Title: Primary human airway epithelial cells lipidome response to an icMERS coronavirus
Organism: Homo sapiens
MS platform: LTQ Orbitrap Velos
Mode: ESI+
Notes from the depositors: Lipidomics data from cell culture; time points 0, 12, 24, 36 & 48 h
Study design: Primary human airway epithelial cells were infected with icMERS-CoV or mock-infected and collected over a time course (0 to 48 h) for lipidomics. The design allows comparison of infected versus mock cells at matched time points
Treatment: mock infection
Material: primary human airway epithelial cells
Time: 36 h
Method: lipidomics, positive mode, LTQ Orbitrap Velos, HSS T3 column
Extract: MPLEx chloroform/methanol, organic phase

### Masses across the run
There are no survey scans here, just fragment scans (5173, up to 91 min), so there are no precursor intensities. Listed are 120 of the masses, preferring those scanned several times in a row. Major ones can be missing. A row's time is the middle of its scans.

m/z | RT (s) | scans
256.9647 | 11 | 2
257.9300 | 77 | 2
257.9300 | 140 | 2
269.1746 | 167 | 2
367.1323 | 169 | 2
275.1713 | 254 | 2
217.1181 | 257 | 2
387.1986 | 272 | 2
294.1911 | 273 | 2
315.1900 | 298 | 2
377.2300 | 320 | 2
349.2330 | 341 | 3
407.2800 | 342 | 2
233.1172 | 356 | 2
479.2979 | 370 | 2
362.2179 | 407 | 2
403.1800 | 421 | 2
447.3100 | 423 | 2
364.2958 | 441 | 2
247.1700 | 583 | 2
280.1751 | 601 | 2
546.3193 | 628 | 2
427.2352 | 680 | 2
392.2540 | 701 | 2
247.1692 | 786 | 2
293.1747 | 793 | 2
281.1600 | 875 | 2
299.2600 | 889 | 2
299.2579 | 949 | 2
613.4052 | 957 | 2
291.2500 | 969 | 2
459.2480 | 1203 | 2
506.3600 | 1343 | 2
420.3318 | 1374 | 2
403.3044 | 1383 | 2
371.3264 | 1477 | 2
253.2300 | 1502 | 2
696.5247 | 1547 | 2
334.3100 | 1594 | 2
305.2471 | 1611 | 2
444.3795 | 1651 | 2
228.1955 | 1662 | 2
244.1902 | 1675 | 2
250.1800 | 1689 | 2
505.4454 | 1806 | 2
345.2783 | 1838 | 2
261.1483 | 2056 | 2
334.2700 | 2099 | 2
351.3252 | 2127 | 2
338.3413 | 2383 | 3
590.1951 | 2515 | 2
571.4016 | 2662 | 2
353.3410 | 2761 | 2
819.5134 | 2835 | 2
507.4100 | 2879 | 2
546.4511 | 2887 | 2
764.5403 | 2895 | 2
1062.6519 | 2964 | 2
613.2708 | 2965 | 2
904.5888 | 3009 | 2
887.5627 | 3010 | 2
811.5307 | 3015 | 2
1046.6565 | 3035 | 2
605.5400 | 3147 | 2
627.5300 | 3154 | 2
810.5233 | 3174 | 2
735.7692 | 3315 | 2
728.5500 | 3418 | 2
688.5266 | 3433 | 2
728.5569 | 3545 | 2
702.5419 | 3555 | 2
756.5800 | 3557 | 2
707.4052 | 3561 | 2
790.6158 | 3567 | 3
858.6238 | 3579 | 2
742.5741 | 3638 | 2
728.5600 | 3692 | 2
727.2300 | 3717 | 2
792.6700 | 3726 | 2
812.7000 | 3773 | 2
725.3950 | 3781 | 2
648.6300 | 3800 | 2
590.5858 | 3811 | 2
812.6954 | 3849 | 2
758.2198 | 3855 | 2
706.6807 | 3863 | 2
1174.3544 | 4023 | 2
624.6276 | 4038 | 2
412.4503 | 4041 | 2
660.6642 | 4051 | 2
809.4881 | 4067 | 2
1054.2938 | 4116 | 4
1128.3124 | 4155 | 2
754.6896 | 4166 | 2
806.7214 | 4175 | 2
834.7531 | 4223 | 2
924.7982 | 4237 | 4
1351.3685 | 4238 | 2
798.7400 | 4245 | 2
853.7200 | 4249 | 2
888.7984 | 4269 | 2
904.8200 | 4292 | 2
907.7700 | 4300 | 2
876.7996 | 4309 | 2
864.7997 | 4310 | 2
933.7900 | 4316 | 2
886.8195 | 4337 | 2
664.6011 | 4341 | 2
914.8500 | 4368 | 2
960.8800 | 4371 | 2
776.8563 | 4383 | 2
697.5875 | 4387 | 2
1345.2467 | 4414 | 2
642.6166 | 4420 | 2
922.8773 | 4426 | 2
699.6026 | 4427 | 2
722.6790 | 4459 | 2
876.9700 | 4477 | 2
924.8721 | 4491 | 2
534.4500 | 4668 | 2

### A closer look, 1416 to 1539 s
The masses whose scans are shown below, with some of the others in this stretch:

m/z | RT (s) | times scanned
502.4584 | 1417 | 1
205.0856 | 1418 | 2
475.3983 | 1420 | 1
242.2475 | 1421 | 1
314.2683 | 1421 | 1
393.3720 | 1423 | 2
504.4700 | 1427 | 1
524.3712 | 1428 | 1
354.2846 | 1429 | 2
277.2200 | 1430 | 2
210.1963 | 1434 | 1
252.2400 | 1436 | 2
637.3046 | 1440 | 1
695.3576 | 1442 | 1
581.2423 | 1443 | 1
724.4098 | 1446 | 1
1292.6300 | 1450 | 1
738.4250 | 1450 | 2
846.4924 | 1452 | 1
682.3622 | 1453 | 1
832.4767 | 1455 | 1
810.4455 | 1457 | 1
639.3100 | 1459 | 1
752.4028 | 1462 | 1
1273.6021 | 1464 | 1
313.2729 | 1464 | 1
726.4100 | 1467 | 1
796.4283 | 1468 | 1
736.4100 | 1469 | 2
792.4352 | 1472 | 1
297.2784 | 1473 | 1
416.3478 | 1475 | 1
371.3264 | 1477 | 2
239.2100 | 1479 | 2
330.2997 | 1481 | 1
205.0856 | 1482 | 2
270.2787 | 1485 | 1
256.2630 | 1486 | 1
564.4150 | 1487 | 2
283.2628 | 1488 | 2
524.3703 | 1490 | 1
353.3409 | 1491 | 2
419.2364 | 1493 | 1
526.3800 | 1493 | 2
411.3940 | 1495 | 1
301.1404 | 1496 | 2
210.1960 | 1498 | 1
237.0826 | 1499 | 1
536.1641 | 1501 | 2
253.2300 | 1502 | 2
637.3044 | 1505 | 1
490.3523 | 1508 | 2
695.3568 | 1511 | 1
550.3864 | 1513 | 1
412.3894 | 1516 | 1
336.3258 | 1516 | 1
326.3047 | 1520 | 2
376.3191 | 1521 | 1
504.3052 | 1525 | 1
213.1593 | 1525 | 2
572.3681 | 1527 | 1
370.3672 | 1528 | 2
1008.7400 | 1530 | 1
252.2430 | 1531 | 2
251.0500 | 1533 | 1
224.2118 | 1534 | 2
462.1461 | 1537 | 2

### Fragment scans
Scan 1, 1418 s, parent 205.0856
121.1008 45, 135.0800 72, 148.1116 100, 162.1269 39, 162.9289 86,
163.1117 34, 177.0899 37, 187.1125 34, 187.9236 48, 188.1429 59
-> Tentative composition C12H13O3+. This spectrum alone may not be enough to confirm it.

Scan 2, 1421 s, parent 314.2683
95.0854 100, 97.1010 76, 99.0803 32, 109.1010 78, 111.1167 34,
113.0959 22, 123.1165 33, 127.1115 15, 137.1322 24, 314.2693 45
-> Ion formula C18H36NO3+; adduct and structure open.
Assigned peaks: 95.0854 = C7H11+; 97.1010 = C7H13+; 99.0803 = C6H11O+; 109.1010 = C8H13+; 111.1167 = C8H15+; 113.0959 = C7H13O+; 123.1165 = C9H15+; 127.1115 = C8H15O+; 137.1322 = C10H17+; 314.2693 = C18H36NO3+ (precursor)

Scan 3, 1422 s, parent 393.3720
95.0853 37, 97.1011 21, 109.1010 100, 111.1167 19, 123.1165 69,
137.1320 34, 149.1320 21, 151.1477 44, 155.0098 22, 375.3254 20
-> Tentative composition C26H49O2+.
Assigned peaks: 95.0853 = C7H11+; 97.1011 = C7H13+; 109.1010 = C8H13+; 111.1167 = C8H15+; 123.1165 = C9H15+; 137.1320 = C10H17+; 149.1320 = C11H17+; 151.1477 = C11H19+

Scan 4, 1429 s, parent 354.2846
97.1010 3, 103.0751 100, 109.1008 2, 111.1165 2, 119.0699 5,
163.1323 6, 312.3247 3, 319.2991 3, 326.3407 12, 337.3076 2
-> Tentative composition C17H40NO6+. Likely class: Organooxygen compounds.
Candidates for C17H36O6 [M+NH4]+, with the chance of each: CCCCOCCOCCOCOCCOCCOCCCC, p=0.30; none of these, p=0.70
Assigned peaks: 103.0751 = C5H11O2+; 119.0699 = C5H11O3+; 163.1323 = C8H19O3+

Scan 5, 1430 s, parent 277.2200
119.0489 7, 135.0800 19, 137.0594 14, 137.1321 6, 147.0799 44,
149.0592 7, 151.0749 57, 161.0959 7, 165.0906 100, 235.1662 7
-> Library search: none. Formula: undetermined.

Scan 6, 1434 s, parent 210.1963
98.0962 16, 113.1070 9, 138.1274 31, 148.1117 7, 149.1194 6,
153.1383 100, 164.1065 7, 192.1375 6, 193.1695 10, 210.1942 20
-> Likely formula C12H23N3 ([M+H]+, ion C12H24N3+).
Assigned peaks: 98.0962 = C6H12N+; 113.1070 = C6H13N2+ (C6H11N lost); 138.1274 = C9H16N+ (C3H8N2 lost); 153.1383 = C9H17N2+ (C3H7N lost); 193.1695 = C12H21N2+ (NH3 lost); 210.1942 = C12H24N3+ (precursor)

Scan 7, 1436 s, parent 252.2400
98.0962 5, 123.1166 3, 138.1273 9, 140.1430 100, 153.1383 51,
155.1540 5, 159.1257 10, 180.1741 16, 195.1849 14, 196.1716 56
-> Likely formula C15H29N3 ([M+H]+, ion C15H30N3+).
Assigned peaks: 98.0962 = C6H12N+; 138.1273 = C9H16N+; 140.1430 = C9H18N+; 153.1383 = C9H17N2+ (C6H13N lost); 155.1540 = C9H19N2+ (C6H11N lost); 180.1741 = C12H22N+ (C3H8N2 lost); 195.1849 = C12H23N2+ (C3H7N lost)

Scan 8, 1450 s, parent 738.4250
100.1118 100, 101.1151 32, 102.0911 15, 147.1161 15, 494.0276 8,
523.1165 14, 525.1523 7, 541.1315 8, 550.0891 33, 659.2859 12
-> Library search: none. Formula: undetermined. By mass alone: 147.1161 C11H15+, 102.0911 C5H12NO+, 100.1118 C6H14N+.

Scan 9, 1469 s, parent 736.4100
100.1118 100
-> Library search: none. Formula candidates: C35H62NO15+, score 0.51. By mass alone: 100.1118 C6H14N+.

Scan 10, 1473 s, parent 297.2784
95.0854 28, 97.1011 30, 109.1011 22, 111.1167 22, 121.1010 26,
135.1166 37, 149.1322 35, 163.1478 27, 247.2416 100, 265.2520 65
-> Ion formula C19H37O2+; adduct and structure open.
Assigned peaks: 95.0854 = C7H11+; 97.1011 = C7H13+; 109.1011 = C8H13+; 111.1167 = C8H15+; 121.1010 = C9H13+; 135.1166 = C10H15+; 149.1322 = C11H17+; 163.1478 = C12H19+; 247.2416 = C18H31+; 265.2520 = C18H33O+ (CH4O lost)

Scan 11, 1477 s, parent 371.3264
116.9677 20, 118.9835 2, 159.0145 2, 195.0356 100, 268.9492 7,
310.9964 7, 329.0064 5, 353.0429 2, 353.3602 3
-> Ion formula C21H43N2O3+; adduct and structure open. This ion alone may not settle the call. Some main peaks are unassigned, so the spectrum may be mixed.

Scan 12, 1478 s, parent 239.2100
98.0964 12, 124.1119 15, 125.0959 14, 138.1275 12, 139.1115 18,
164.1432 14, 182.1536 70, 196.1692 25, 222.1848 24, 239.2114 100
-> Ion formula C14H27N2O+; adduct and structure open.
Assigned peaks: 98.0964 = C6H12N+; 124.1119 = C8H14N+; 125.0959 = C8H13O+; 138.1275 = C9H16N+; 139.1115 = C9H15O+; 164.1432 = C11H18N+ (C3H9NO lost); 182.1536 = C11H20NO+ (C3H7N lost); 196.1692 = C12H22NO+ (C2H5N lost); 222.1848 = C14H24NO+ (NH3 lost); 239.2114 = C14H27N2O+ (precursor)

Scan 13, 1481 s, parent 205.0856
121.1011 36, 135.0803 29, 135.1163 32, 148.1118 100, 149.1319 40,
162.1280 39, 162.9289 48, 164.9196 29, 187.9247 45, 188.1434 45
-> Tentative composition C12H13O3+. This spectrum alone may not be enough to confirm it.

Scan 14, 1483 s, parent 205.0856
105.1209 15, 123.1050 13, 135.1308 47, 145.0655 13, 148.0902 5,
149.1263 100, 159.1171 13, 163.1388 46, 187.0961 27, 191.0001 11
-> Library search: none. Formula: undetermined. Mass differences fit C2H4O2 to 145.0655.

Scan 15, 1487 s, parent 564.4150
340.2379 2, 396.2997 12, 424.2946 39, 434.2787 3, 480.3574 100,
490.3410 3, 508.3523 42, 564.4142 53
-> Tentative composition C35H54N3O3+.
Assigned peaks: 396.2997 = C25H38N3O+; 424.2946 = C26H38N3O2+; 480.3574 = C30H46N3O2+ (C5H8O lost); 508.3523 = C31H46N3O3+ (C4H8 lost); 564.4142 = C35H54N3O3+ (precursor)

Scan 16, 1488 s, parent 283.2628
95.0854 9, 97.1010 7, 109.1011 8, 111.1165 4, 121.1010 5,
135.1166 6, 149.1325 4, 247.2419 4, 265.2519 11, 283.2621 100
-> Likely formula C18H34O2 ([M+H]+, ion C18H35O2+).
Assigned peaks: 95.0854 = C7H11+; 97.1010 = C7H13+; 109.1011 = C8H13+; 111.1165 = C8H15+; 121.1010 = C9H13+; 135.1166 = C10H15+; 149.1325 = C11H17+; 247.2419 = C18H31+ (2 H2O lost); 265.2519 = C18H33O+ (H2O lost); 283.2621 = C18H35O2+ (precursor)

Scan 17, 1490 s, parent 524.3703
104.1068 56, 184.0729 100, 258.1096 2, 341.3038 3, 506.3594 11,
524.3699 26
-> lysophosphatidylcholine; LPC 18:0; C26H54NO7P; [M+H]+. Branching and the place of the chain on the backbone are not determined.
Assigned peaks: 104.1068 = C5H14NO+; 184.0729 = C5H15NO4P+; 506.3594 = C26H53NO6P+ (H2O lost); 524.3699 = C26H55NO7P+ (precursor)

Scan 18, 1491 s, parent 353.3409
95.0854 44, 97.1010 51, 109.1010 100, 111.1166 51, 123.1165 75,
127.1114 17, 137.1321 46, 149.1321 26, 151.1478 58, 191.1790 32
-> Likely formula C23H44O2 ([M+H]+, ion C23H45O2+).
Assigned peaks: 95.0854 = C7H11+; 97.1010 = C7H13+; 109.1010 = C8H13+; 111.1166 = C8H15+; 123.1165 = C9H15+; 127.1114 = C8H15O+; 137.1321 = C10H17+; 149.1321 = C11H17+; 151.1478 = C11H19+; 191.1790 = C14H23+

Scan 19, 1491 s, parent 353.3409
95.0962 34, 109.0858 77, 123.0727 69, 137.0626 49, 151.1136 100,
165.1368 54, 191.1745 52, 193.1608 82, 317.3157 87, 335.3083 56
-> Ion formula C23H45O2+; adduct and structure open. A better scan would help confirm this. Some main peaks are unassigned, so the spectrum may be mixed.

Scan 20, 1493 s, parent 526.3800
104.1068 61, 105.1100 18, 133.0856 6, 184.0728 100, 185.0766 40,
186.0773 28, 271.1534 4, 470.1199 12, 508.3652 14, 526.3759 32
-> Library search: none. Formula: undetermined. By mass alone: 133.0856 C6H13O3+, 104.1068 C5H14NO+. Possible markers: 104.1068 (choline).

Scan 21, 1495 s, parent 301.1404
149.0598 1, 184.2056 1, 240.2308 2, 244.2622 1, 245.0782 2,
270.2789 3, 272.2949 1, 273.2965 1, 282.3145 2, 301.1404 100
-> Tentative composition C16H22NaO4+.

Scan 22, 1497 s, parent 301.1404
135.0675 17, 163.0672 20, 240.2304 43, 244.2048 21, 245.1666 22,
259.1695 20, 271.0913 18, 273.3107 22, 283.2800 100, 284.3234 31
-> Tentative composition C16H22NaO4+. Some main peaks are unassigned, so the spectrum may be mixed.

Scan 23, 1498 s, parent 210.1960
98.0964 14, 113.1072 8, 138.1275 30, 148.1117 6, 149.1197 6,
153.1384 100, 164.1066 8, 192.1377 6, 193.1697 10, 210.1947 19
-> Likely formula C12H23N3 ([M+H]+, ion C12H24N3+).
Assigned peaks: 98.0964 = C6H12N+; 113.1072 = C6H13N2+ (C6H11N lost); 138.1275 = C9H16N+ (C3H8N2 lost); 153.1384 = C9H17N2+ (C3H7N lost); 193.1697 = C12H21N2+ (NH3 lost); 210.1947 = C12H24N3+ (precursor)

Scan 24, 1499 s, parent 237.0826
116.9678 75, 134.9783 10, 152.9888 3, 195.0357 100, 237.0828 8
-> Reads as inorganic or metal-containing ion.

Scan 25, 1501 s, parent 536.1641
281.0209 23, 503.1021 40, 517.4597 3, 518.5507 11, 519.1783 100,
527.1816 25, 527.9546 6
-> Reads as siloxane background ion. A better scan would help confirm this.

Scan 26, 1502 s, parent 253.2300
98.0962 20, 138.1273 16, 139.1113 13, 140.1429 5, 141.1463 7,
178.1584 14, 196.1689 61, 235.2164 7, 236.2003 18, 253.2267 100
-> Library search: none. Formula: undetermined.

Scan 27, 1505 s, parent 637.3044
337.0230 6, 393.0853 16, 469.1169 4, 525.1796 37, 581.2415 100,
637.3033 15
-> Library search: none. Formula candidates: C29H49O15+, score 0.83. The first would be C29H48O15 as [M+H]+. Assuming C29H49O15+: assigned ions: 581.2415 C25H41O15+, 525.1796 C21H33O15+, 469.1169 C17H25O15+, 393.0853 C11H21O15+. Mass differences fit C4H8 to 581.2415.

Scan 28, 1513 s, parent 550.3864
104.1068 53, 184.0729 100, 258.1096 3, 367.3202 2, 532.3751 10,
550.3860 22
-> [M+H]+ of LPC 20:1, C28H56NO7P (rule-based lipid annotation). The chain is known only by its carbons and double bonds.
Assigned peaks: 104.1068 = C5H14NO+; 184.0729 = C5H15NO4P+; 532.3751 = C28H55NO6P+ (H2O lost); 550.3860 = C28H57NO7P+ (precursor)

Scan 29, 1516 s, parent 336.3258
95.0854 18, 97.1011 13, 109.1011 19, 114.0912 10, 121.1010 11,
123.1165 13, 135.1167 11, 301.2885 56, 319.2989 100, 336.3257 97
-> Ion formula C22H42NO+; adduct and structure open.
Assigned peaks: 95.0854 = C7H11+; 97.1011 = C7H13+; 109.1011 = C8H13+; 114.0912 = C6H12NO+; 121.1010 = C9H13+; 123.1165 = C9H15+; 135.1167 = C10H15+; 301.2885 = C22H37+ (H2O + NH3 lost); 319.2989 = C22H39O+ (NH3 lost); 336.3257 = C22H42NO+ (precursor)

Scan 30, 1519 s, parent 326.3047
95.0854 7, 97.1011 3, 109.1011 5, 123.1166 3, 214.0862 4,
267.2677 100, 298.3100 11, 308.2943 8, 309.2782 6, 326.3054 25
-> Likely formula C20H39NO2 ([M+H]+, ion C20H40NO2+).
Candidates for C20H39NO2 [M+H]+, with the chance of each: N-(2-oxoethyl)octadecanamide, CCCCCCCCCCCCCCCCCC(=O)NCC=O, p=0.26; none of these, p=0.74
Assigned peaks: 95.0854 = C7H11+; 109.1011 = C8H13+; 267.2677 = C18H35O+ (C2H5NO lost); 298.3100 = C19H40NO+ (CO lost); 308.2943 = C20H38NO+ (H2O lost); 309.2782 = C20H37O2+ (NH3 lost); 326.3054 = C20H40NO2+ (precursor)

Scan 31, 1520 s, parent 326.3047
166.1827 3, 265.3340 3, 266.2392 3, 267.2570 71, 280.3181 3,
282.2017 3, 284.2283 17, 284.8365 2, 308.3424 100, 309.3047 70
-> Tentative composition C20H40NO2+.

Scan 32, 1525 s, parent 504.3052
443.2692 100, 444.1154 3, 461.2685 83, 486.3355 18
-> Tentative composition C23H48NNaO7P+. Some main peaks are unassigned, so the spectrum may be mixed.

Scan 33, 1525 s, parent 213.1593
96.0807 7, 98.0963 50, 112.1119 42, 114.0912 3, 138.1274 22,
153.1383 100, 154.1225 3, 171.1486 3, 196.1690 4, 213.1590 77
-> Likely formula C11H20N2O2 ([M+H]+, ion C11H21N2O2+).
Assigned peaks: 96.0807 = C6H10N+; 98.0963 = C6H12N+; 112.1119 = C7H14N+; 138.1274 = C9H16N+ (C2H5NO2 lost); 153.1383 = C9H17N2+ (C2H4O2 lost); 213.1590 = C11H21N2O2+ (precursor)

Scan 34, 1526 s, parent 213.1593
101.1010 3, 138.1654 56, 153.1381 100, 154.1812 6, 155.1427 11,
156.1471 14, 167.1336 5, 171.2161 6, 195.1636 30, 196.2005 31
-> Likely formula C11H20N2O2 ([M+H]+, ion C11H21N2O2+). Some main peaks are unassigned, so the spectrum may be mixed.

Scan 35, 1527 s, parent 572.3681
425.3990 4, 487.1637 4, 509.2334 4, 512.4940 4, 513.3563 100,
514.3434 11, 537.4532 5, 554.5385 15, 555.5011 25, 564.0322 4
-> Likely formula C28H56NO7P ([M+Na]+, ion C28H56NNaO7P+). A better scan would help confirm this.
Assigned peaks: 425.3990 = C27H53O3+; 514.3434 = C28H51O6P+•

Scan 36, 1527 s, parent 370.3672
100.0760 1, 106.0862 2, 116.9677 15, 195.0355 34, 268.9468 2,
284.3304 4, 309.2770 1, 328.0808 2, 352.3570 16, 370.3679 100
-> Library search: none. Formula: undetermined. Mass differences fit H2O to 352.3570. By mass alone: 106.0862 C4H12NO2+.

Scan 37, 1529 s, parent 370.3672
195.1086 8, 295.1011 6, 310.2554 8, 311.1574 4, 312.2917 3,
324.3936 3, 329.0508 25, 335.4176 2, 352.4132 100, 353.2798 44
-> Tentative composition C23H48NO2+. Some main peaks are unassigned, so the spectrum may be mixed.

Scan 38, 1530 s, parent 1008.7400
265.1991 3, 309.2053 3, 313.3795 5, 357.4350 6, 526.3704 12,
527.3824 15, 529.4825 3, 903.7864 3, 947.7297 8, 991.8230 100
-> Tentative composition C50H106NO18+. A better scan would help confirm this. Some main peaks are unassigned, so the spectrum may be mixed.

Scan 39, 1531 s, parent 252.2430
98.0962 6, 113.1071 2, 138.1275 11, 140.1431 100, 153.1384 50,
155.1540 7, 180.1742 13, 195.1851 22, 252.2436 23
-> Likely formula C15H29N3 ([M+H]+, ion C15H30N3+).
Assigned peaks: 98.0962 = C6H12N+; 138.1275 = C9H16N+; 140.1431 = C9H18N+; 153.1384 = C9H17N2+ (C6H13N lost); 155.1540 = C9H19N2+ (C6H11N lost); 180.1742 = C12H22N+ (C3H8N2 lost); 195.1851 = C12H23N2+ (C3H7N lost); 252.2436 = C15H30N3+ (precursor)

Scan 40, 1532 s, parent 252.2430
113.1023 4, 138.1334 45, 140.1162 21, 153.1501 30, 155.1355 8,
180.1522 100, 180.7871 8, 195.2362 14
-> Ion formula C15H30N3+; adduct and structure open. A better scan would help confirm this. Some main peaks are unassigned, so the spectrum may be mixed.

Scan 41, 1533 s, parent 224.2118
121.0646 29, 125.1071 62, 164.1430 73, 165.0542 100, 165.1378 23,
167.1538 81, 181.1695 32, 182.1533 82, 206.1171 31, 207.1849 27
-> Tentative composition C13H26N3+. This spectrum alone may not be enough to confirm it.
Assigned peaks: 125.1071 = C7H13N2+ (C6H13N lost); 164.1430 = C11H18N+ (C2H8N2 lost); 165.1378 = C10H17N2+ (C3H9N lost); 167.1538 = C10H19N2+ (C3H7N lost); 181.1695 = C11H21N2+ (C2H5N lost); 207.1849 = C13H23N2+ (NH3 lost)

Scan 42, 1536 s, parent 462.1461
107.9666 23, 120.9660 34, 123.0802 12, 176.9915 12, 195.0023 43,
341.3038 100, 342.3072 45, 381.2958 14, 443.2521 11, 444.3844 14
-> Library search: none. Formula: undetermined. By mass alone: 123.0802 C8H11O+.

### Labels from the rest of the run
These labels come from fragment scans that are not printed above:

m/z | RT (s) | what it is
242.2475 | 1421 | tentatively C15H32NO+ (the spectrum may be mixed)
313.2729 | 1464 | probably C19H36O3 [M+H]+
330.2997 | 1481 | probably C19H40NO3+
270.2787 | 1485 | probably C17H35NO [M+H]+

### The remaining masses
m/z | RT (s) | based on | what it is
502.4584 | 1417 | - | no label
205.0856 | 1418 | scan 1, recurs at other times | tentatively C12H13O3+ (perhaps background, or a peak's tail)
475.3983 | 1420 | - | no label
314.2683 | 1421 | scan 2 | C18H36NO3+
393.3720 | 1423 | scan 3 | tentatively C26H49O2+
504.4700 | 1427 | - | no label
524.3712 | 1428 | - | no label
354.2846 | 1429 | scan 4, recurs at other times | tentatively C17H40NO6+ (perhaps background, or a peak's tail)
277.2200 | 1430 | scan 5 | no label
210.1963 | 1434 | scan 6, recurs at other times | probably C12H23N3 [M+H]+ (perhaps background, or a peak's tail)
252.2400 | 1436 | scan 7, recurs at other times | probably C15H29N3 [M+H]+ (perhaps background, or a peak's tail)
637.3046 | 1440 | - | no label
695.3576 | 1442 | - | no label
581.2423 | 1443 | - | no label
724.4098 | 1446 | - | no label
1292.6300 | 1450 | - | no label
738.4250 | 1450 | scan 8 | no label
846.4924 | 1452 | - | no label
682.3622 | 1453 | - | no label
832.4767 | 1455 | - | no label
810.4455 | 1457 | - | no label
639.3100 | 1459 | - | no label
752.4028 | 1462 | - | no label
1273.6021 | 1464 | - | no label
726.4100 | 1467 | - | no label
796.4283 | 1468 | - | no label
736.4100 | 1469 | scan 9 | no label
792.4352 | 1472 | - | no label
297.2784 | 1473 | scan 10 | C19H37O2+
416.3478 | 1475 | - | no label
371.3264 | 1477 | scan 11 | probably C21H43N2O3+ (the spectrum may be mixed)
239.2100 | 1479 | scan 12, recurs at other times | C14H27N2O+ (perhaps background, or a peak's tail)
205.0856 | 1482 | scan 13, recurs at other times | tentatively C12H13O3+ (perhaps background, or a peak's tail)
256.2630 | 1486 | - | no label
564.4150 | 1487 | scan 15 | tentatively C35H54N3O3+
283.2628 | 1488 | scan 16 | probably C18H34O2 [M+H]+
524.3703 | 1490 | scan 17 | LPC 18:0, C26H54NO7P [M+H]+
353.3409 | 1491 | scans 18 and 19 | probably C23H44O2 [M+H]+
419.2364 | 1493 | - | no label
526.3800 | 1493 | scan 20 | no label
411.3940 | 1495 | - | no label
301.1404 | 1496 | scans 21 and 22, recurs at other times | tentatively C16H22NaO4+ (perhaps background, or a peak's tail)
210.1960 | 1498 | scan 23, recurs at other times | probably C12H23N3 [M+H]+ (perhaps background, or a peak's tail)
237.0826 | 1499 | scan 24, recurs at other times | probably an inorganic or metal-containing ion (perhaps background, or a peak's tail)
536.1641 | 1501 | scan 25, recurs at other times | probably a siloxane background ion (perhaps background, or a peak's tail)
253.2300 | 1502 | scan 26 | no label
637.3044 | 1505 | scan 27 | no label
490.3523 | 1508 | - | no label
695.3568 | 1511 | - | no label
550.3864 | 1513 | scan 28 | LPC 20:1, C28H56NO7P [M+H]+
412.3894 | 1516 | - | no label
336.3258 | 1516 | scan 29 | C22H42NO+
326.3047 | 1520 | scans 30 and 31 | probably C20H39NO2 [M+H]+
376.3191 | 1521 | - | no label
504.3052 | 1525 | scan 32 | tentatively C23H48NNaO7P+ (the spectrum may be mixed)
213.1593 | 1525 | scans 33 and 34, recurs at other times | probably C11H20N2O2 [M+H]+ (perhaps background, or a peak's tail)
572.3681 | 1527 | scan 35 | probably C28H56NO7P [M+Na]+
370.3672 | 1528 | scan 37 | tentatively C23H48NO2+ (the spectrum may be mixed)
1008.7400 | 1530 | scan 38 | tentatively C50H106NO18+ (the spectrum may be mixed)
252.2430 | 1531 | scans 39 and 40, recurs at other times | probably C15H29N3 [M+H]+ (perhaps background, or a peak's tail)
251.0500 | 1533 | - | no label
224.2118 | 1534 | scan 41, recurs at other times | tentatively C13H26N3+ (perhaps background, or a peak's tail)
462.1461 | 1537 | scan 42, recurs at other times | no label (perhaps background, or a peak's tail)